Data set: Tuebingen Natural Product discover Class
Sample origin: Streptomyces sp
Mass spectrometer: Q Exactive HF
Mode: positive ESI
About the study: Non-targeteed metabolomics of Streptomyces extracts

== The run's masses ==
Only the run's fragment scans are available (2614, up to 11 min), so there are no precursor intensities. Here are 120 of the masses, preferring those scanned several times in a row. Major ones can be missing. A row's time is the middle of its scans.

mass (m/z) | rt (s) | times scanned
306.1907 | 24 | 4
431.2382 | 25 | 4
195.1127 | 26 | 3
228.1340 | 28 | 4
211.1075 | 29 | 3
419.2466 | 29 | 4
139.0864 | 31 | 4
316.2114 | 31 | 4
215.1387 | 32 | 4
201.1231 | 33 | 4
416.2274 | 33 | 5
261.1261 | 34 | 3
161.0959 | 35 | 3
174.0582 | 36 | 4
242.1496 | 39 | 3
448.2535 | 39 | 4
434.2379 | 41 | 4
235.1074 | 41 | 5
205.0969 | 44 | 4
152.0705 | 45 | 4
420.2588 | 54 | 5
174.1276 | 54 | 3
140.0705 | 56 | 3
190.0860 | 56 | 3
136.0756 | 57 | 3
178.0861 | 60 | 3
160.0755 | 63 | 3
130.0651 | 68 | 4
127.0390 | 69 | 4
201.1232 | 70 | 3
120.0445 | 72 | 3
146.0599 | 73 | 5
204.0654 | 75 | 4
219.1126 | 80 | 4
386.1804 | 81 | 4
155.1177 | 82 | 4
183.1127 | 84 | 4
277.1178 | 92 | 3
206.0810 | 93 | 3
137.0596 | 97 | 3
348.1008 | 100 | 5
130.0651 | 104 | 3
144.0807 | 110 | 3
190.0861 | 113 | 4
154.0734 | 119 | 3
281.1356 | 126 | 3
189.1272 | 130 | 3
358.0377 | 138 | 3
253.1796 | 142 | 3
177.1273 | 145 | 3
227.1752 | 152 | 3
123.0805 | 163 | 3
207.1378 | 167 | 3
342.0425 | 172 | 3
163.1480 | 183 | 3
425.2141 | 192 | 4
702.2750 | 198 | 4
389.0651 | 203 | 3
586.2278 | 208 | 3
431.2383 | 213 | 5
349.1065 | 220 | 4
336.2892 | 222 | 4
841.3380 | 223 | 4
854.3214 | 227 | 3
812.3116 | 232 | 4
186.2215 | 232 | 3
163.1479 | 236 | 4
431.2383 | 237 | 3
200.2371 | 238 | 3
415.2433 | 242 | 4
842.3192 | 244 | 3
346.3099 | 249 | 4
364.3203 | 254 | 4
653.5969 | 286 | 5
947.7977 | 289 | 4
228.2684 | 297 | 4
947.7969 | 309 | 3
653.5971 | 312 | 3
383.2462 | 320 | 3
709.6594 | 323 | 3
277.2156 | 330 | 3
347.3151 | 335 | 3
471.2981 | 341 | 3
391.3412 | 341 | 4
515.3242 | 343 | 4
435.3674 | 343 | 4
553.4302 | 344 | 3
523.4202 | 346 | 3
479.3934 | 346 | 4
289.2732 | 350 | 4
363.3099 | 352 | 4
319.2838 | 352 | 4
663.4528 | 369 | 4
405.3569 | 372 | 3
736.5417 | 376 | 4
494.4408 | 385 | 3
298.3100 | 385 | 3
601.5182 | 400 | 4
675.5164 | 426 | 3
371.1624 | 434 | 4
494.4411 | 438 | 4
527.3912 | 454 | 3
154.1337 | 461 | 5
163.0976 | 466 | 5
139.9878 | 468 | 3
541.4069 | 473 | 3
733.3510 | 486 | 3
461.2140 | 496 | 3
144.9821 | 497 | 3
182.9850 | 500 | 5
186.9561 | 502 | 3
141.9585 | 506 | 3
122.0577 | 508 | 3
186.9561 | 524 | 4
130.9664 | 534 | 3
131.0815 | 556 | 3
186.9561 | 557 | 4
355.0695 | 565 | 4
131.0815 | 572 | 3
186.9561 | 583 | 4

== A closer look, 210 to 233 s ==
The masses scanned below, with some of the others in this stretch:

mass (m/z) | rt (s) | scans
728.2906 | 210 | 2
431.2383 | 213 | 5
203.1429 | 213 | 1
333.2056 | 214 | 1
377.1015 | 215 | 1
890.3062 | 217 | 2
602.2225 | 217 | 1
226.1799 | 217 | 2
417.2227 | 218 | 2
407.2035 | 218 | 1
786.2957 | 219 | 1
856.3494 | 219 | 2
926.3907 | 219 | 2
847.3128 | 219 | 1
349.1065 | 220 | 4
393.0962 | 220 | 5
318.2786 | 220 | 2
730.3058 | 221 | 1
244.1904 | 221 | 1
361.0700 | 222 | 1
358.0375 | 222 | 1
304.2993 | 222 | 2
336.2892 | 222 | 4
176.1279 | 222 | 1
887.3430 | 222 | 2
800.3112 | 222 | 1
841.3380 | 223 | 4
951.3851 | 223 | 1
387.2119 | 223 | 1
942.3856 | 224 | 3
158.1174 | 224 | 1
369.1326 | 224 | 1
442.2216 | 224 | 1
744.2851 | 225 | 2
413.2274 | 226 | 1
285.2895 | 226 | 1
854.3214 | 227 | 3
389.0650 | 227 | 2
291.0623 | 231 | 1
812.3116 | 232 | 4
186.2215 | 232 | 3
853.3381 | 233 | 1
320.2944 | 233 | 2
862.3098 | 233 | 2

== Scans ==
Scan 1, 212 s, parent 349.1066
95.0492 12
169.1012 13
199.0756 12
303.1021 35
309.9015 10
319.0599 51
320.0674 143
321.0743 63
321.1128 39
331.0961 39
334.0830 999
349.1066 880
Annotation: Composition C21H17O5+; not identified further. May be an in-source fragment. (p = 0.99).
Peak formulas, by exact mass: 319.0599: C19H11O5+ | 320.0674: C19H12O5+• | 334.0830: C20H14O5+• | 349.1066: C21H17O5+ precursor

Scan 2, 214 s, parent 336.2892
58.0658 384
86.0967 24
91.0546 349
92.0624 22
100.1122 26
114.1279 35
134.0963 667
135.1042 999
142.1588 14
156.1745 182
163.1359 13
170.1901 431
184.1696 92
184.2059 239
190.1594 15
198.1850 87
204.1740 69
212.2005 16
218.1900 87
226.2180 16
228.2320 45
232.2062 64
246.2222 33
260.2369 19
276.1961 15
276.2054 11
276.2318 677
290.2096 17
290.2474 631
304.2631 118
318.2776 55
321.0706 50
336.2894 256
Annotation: Composition C21H38NO2+; not identified further. (p = 1.00).
Peak formulas, by exact mass: 58.0658: C3H8N+ | 91.0546: C7H7+ | 134.0963: C9H12N+ | 135.1042: C9H13N+• | 156.1745: C10H22N+ | 170.1901: C11H24N+ | 184.1696: C11H22NO+ | 184.2059: C12H26N+ | 198.1850: C12H24NO+ | 204.1740: C14H22N+ | 218.1900: C15H24N+ | 228.2320: C14H30NO+ | 232.2062: C16H26N+ | 276.2318: C18H30NO+ | 290.2474: C19H32NO+ | 304.2631: C20H34NO+ | 336.2894: C21H38NO2+ precursor

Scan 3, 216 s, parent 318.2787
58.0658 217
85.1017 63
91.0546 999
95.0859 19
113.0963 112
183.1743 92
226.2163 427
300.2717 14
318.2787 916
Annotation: Composition C21H36NO+; not identified further. (p = 1.00).
Peak formulas, by exact mass: 58.0658: C3H8N+ | 85.1017: C6H13+ | 91.0546: C7H7+ | 113.0963: C7H13O+ | 183.1743: C12H23O+ | 226.2163: C14H28NO+ | 318.2787: C21H36NO+ precursor

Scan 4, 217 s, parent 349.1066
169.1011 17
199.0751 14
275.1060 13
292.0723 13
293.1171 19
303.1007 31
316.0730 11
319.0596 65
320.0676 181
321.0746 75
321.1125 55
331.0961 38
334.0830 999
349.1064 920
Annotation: Composition C21H17O5+; not identified further. May be an in-source fragment. (p = 0.99).
Peak formulas, by exact mass: 319.0596: C19H11O5+ | 320.0676: C19H12O5+• | 321.1125: C20H17O4+ | 334.0830: C20H14O5+• | 349.1064: C21H17O5+ precursor

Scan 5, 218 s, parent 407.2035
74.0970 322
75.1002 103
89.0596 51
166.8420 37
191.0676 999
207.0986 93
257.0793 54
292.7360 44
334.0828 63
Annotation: Fragments with one fitting formula: 89.0596 C4H9O2+, 74.0970 C4H12N+. Formula: undetermined. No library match.

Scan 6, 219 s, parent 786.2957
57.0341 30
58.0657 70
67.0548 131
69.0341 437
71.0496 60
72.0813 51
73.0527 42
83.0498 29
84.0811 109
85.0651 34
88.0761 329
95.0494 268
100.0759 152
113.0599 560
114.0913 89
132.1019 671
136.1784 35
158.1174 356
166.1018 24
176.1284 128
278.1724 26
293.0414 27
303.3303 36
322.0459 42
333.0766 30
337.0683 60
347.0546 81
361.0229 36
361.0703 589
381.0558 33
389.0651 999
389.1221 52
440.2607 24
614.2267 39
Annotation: Ion C39H48NO16+, likely [M+H]+ of C39H47NO16; structure open. (p = 0.97). Class: Anthracyclines.
Peak formulas, by exact mass: 58.0657: C3H8N+ | 67.0548: C5H7+ | 69.0341: C4H5O+ | 71.0496: C4H7O+ | 72.0813: C4H10N+ | 84.0811: C5H10N+ | 88.0761: C4H10NO+ | 95.0494: C6H7O+ | 100.0759: C5H10NO+ | 113.0599: C6H9O2+ | 114.0913: C6H12NO+ | 132.1019: C6H14NO2+ | 158.1174: C8H16NO2+ | 176.1284: C8H18NO3+ | 347.0546: C20H11O6+ | 361.0703: C21H13O6+ | 389.0651: C22H13O7+

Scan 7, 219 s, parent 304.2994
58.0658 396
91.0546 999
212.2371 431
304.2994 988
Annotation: [M]+ of C21H38N: Benzododecinium, CCCCCCCCCCCC[N+](C)(C)Cc1ccccc1, or an isomer much like it. (p = 0.97). Class: Benzene and substituted derivatives.
Peak formulas, by exact mass: 58.0658: C3H8N+ | 91.0546: C7H7+ | 212.2371: C14H30N+ | 304.2994: C21H38N+ precursor

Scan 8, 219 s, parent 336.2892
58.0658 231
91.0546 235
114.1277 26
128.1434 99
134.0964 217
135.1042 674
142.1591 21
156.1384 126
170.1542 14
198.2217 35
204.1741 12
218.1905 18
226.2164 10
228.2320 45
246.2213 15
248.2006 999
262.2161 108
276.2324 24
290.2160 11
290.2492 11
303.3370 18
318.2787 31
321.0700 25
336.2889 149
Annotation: Composition C21H38NO2+; not identified further. (p = 0.93). Class: Benzene and substituted derivatives.
Peak formulas, by exact mass: 58.0658: C3H8N+ | 91.0546: C7H7+ | 128.1434: C8H18N+ | 134.0964: C9H12N+ | 135.1042: C9H13N+• | 156.1384: C9H18NO+ | 228.2320: C14H30NO+ | 248.2006: C16H26NO+ | 262.2161: C17H28NO+ | 336.2889: C21H38NO2+ precursor

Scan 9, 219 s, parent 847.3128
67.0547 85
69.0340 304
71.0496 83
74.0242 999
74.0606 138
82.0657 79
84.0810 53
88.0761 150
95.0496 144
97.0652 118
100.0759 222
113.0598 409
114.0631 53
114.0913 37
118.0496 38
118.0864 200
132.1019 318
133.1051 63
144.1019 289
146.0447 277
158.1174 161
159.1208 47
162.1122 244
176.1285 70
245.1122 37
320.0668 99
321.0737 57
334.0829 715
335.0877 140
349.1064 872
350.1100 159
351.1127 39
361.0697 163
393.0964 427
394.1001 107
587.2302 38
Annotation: Fragments with one fitting formula: 162.1122 C7H16NO3+, 158.1174 C8H16NO2+, 146.0447 C5H8NO4+, 144.1019 C7H14NO2+, 132.1019 C6H14NO2+, 118.0864 C5H12NO2+, 113.0598 C6H9O2+, 100.0759 C5H10NO+, 97.0652 C6H9O+, 95.0496 C6H7O+, 88.0761 C4H10NO+, 84.0810 C5H10N+, 74.0242 C2H4NO2+, 71.0496 C4H7O+, 67.0547 C5H7+. Formula: undetermined. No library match.

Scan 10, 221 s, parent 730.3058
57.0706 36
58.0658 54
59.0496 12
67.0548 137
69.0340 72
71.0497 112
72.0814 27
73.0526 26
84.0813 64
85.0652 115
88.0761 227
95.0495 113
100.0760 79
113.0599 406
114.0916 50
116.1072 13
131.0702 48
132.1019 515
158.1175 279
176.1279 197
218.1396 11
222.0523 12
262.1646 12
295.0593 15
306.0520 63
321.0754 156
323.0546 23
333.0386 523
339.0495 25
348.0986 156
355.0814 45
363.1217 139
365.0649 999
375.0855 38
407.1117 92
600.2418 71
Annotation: Ion C37H48NO14+, likely [M+H]+ of C37H47NO14; structure open. (p = 0.99). Class: Anthracyclines.
Peak formulas, by exact mass: 58.0658: C3H8N+ | 67.0548: C5H7+ | 69.0340: C4H5O+ | 71.0497: C4H7O+ | 84.0813: C5H10N+ | 85.0652: C5H9O+ | 88.0761: C4H10NO+ | 95.0495: C6H7O+ | 100.0760: C5H10NO+ | 113.0599: C6H9O2+ | 114.0916: C6H12NO+ | 131.0702: C6H11O3+ | 132.1019: C6H14NO2+ | 158.1175: C8H16NO2+ | 176.1279: C8H18NO3+ | 321.0754: C19H13O5+ | 348.0986: C21H16O5+• | 355.0814: C19H15O7+ | 365.0649: C20H13O7+

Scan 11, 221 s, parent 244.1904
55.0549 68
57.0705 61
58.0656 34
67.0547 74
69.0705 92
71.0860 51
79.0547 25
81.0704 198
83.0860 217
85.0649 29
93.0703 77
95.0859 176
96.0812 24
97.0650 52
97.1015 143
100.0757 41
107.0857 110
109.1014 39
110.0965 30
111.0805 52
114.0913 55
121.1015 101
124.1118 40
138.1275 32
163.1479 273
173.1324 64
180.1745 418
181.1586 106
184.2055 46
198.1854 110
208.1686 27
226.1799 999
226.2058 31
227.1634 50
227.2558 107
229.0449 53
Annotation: Ion C13H26NO3+, likely [M+H]+ of C13H25NO3; structure open. (p = 0.97). Class: Fatty Acyls.
Peak formulas, by exact mass: 55.0549: C4H7+ | 57.0705: C4H9+ | 67.0547: C5H7+ | 69.0705: C5H9+ | 71.0860: C5H11+ | 81.0704: C6H9+ | 83.0860: C6H11+ | 93.0703: C7H9+ | 95.0859: C7H11+ | 97.0650: C6H9O+ | 97.1015: C7H13+ | 100.0757: C5H10NO+ | 107.0857: C8H11+ | 111.0805: C7H11O+ | 114.0913: C6H12NO+ | 121.1015: C9H13+ | 163.1479: C12H19+ | 173.1324: C13H17+ | 180.1745: C12H22N+ | 181.1586: C12H21O+ | 198.1854: C12H24NO+ | 226.1799: C13H24NO2+ | 227.1634: C13H23O3+
Possible structures for C13H25NO3 [M+H]+ (probability): 13-amino-13-oxotridecanoic acid, NC(=O)CCCCCCCCCCCC(=O)O (in silico): 21% | not listed: 79%

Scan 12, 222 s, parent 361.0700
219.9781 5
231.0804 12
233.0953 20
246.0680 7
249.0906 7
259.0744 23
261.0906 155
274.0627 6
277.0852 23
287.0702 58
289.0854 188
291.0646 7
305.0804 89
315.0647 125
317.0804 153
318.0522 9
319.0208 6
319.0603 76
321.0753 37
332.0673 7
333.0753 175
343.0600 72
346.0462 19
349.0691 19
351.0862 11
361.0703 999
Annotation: Composition C21H13O6+; not identified further. May be an in-source fragment. (p = 0.98).
Peak formulas, by exact mass: 231.0804: C17H11O+ | 261.0906: C18H13O2+ | 277.0852: C18H13O3+ | 287.0702: C19H11O3+ | 289.0854: C19H13O3+ | 305.0804: C19H13O4+ | 315.0647: C20H11O4+ | 317.0804: C20H13O4+ | 319.0603: C19H11O5+ | 333.0753: C20H13O5+ | 343.0600: C21H11O5+ | 361.0703: C21H13O6+ precursor

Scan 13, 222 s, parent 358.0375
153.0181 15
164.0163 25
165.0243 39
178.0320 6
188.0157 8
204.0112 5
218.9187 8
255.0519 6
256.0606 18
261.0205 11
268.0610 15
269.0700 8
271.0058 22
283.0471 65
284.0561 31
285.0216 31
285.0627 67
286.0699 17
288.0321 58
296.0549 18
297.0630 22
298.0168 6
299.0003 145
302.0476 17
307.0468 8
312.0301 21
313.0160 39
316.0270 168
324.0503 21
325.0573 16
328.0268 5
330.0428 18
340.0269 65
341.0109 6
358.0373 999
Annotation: C17H12NO6S+ fits the precursor's mass; [M+H]+ of C17H11NO6S. Structure not assigned.
Peak formulas, by exact mass: 153.0181: C7H5O4+ | 164.0163: C8H6NOS+ | 165.0243: C8H7NOS+• | 188.0157: C10H6NOS+ | 256.0606: C14H10NO4+ | 268.0610: C15H10NO4+ | 283.0471: C15H9NO5+• | 284.0561: C15H10NO5+ | 285.0216: C15H9O4S+ | 285.0627: C15H11NO5+• | 288.0321: C14H10NO4S+ | 296.0549: C16H10NO5+ | 297.0630: C16H11NO5+• | 302.0476: C15H12NO4S+ | 313.0160: C16H9O5S+ | 316.0270: C15H10NO5S+ | 324.0503: C17H10NO6+ | 330.0428: C16H12NO5S+ | 340.0269: C17H10NO5S+ | 358.0373: C17H12NO6S+ precursor

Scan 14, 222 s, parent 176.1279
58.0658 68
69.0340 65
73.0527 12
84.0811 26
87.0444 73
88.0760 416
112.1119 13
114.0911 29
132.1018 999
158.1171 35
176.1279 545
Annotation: Composition C8H18NO3+; not identified further. May be an in-source fragment. (p = 1.00).
Peak formulas, by exact mass: 58.0658: C3H8N+ | 69.0340: C4H5O+ | 87.0444: C4H7O2+ | 88.0760: C4H10NO+ | 132.1018: C6H14NO2+ | 176.1279: C8H18NO3+ precursor

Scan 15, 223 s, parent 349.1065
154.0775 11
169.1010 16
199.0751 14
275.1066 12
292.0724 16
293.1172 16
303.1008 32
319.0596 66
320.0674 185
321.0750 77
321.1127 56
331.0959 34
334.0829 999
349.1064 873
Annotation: Composition C21H17O5+; not identified further. May be an in-source fragment.

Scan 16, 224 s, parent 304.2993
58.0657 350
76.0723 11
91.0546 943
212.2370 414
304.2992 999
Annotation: [M]+ of C21H38N: Benzododecinium, CCCCCCCCCCCC[N+](C)(C)Cc1ccccc1, or an isomer much like it. (p = 0.97). Class: Benzene and substituted derivatives.
Peak formulas, by exact mass: 58.0657: C3H8N+ | 91.0546: C7H7+ | 212.2370: C14H30N+ | 304.2992: C21H38N+ precursor

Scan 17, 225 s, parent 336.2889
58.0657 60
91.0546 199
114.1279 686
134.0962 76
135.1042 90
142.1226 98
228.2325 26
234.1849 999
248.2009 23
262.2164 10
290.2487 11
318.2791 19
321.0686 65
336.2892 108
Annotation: Composition C21H38NO2+; not identified further. (p = 0.98).
Peak formulas, by exact mass: 58.0657: C3H8N+ | 91.0546: C7H7+ | 114.1279: C7H16N+ | 134.0962: C9H12N+ | 142.1226: C8H16NO+ | 234.1849: C15H24NO+ | 336.2892: C21H38NO2+ precursor

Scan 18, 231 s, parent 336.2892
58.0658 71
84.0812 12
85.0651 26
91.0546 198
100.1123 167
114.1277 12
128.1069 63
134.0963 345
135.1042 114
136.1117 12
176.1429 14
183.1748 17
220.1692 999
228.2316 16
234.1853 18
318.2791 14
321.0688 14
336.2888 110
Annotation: Composition C21H38NO2+; not identified further. (p = 0.98). Class: Benzene and substituted derivatives.
Peak formulas, by exact mass: 58.0658: C3H8N+ | 91.0546: C7H7+ | 100.1123: C6H14N+ | 128.1069: C7H14NO+ | 134.0963: C9H12N+ | 135.1042: C9H13N+• | 220.1692: C14H22NO+ | 336.2888: C21H38NO2+ precursor

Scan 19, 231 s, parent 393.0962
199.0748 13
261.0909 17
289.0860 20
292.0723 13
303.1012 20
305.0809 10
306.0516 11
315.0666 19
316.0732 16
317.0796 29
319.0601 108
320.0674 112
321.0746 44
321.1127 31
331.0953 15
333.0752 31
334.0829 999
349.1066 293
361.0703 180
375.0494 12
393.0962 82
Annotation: Composition C22H17O7+; not identified further. May be an in-source fragment. (p = 0.92).
Peak formulas, by exact mass: 319.0601: C19H11O5+ | 320.0674: C19H12O5+• | 334.0829: C20H14O5+• | 349.1066: C21H17O5+ | 361.0703: C21H13O6+ | 393.0962: C22H17O7+ precursor

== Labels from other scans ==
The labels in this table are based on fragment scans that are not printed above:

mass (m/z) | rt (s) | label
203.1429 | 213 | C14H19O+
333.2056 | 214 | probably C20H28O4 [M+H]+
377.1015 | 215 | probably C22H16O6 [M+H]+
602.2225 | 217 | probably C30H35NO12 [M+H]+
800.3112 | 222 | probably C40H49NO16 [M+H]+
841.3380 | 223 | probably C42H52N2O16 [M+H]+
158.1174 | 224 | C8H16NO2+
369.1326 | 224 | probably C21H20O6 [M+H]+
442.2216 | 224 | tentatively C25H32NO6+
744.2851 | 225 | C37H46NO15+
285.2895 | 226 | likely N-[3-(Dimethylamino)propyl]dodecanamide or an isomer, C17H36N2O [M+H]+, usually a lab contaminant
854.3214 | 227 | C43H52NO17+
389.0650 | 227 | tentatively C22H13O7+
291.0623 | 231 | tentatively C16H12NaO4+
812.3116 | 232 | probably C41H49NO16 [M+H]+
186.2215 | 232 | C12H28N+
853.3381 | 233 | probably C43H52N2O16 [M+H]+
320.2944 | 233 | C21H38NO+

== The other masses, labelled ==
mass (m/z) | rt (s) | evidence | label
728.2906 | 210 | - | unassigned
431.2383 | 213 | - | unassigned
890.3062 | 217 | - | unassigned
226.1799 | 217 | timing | probably [M+H-H2O]+ of the molecule that gives 244.1904 (C13H25NO3)
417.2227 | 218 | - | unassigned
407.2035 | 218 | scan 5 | unassigned
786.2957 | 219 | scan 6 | probably C39H47NO16 [M+H]+
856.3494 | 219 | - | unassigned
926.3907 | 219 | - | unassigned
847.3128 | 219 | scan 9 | unassigned
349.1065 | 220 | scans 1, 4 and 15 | C21H17O5+
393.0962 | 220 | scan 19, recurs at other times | C22H17O7+ (perhaps background, or a peak's tail)
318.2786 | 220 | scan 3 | C21H36NO+
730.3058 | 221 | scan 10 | probably C37H47NO14 [M+H]+
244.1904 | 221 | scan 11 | probably C13H25NO3 [M+H]+
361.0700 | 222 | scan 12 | C21H13O6+
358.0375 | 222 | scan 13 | probably C17H11NO6S [M+H]+
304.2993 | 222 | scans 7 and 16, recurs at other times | Benzododecinium or an isomer, C21H38N [M]+, usually a lab contaminant (perhaps background, or a peak's tail)
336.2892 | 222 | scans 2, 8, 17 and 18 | C21H38NO2+
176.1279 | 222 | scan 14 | C8H18NO3+
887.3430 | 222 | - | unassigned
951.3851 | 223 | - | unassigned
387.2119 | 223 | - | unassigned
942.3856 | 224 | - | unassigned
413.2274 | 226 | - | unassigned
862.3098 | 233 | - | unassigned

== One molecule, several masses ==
- At 221 s, 2 masses probably come from one molecule, C13H25NO3: 244.1904 [M+H]+ and 226.1799 [M+H-H2O]+.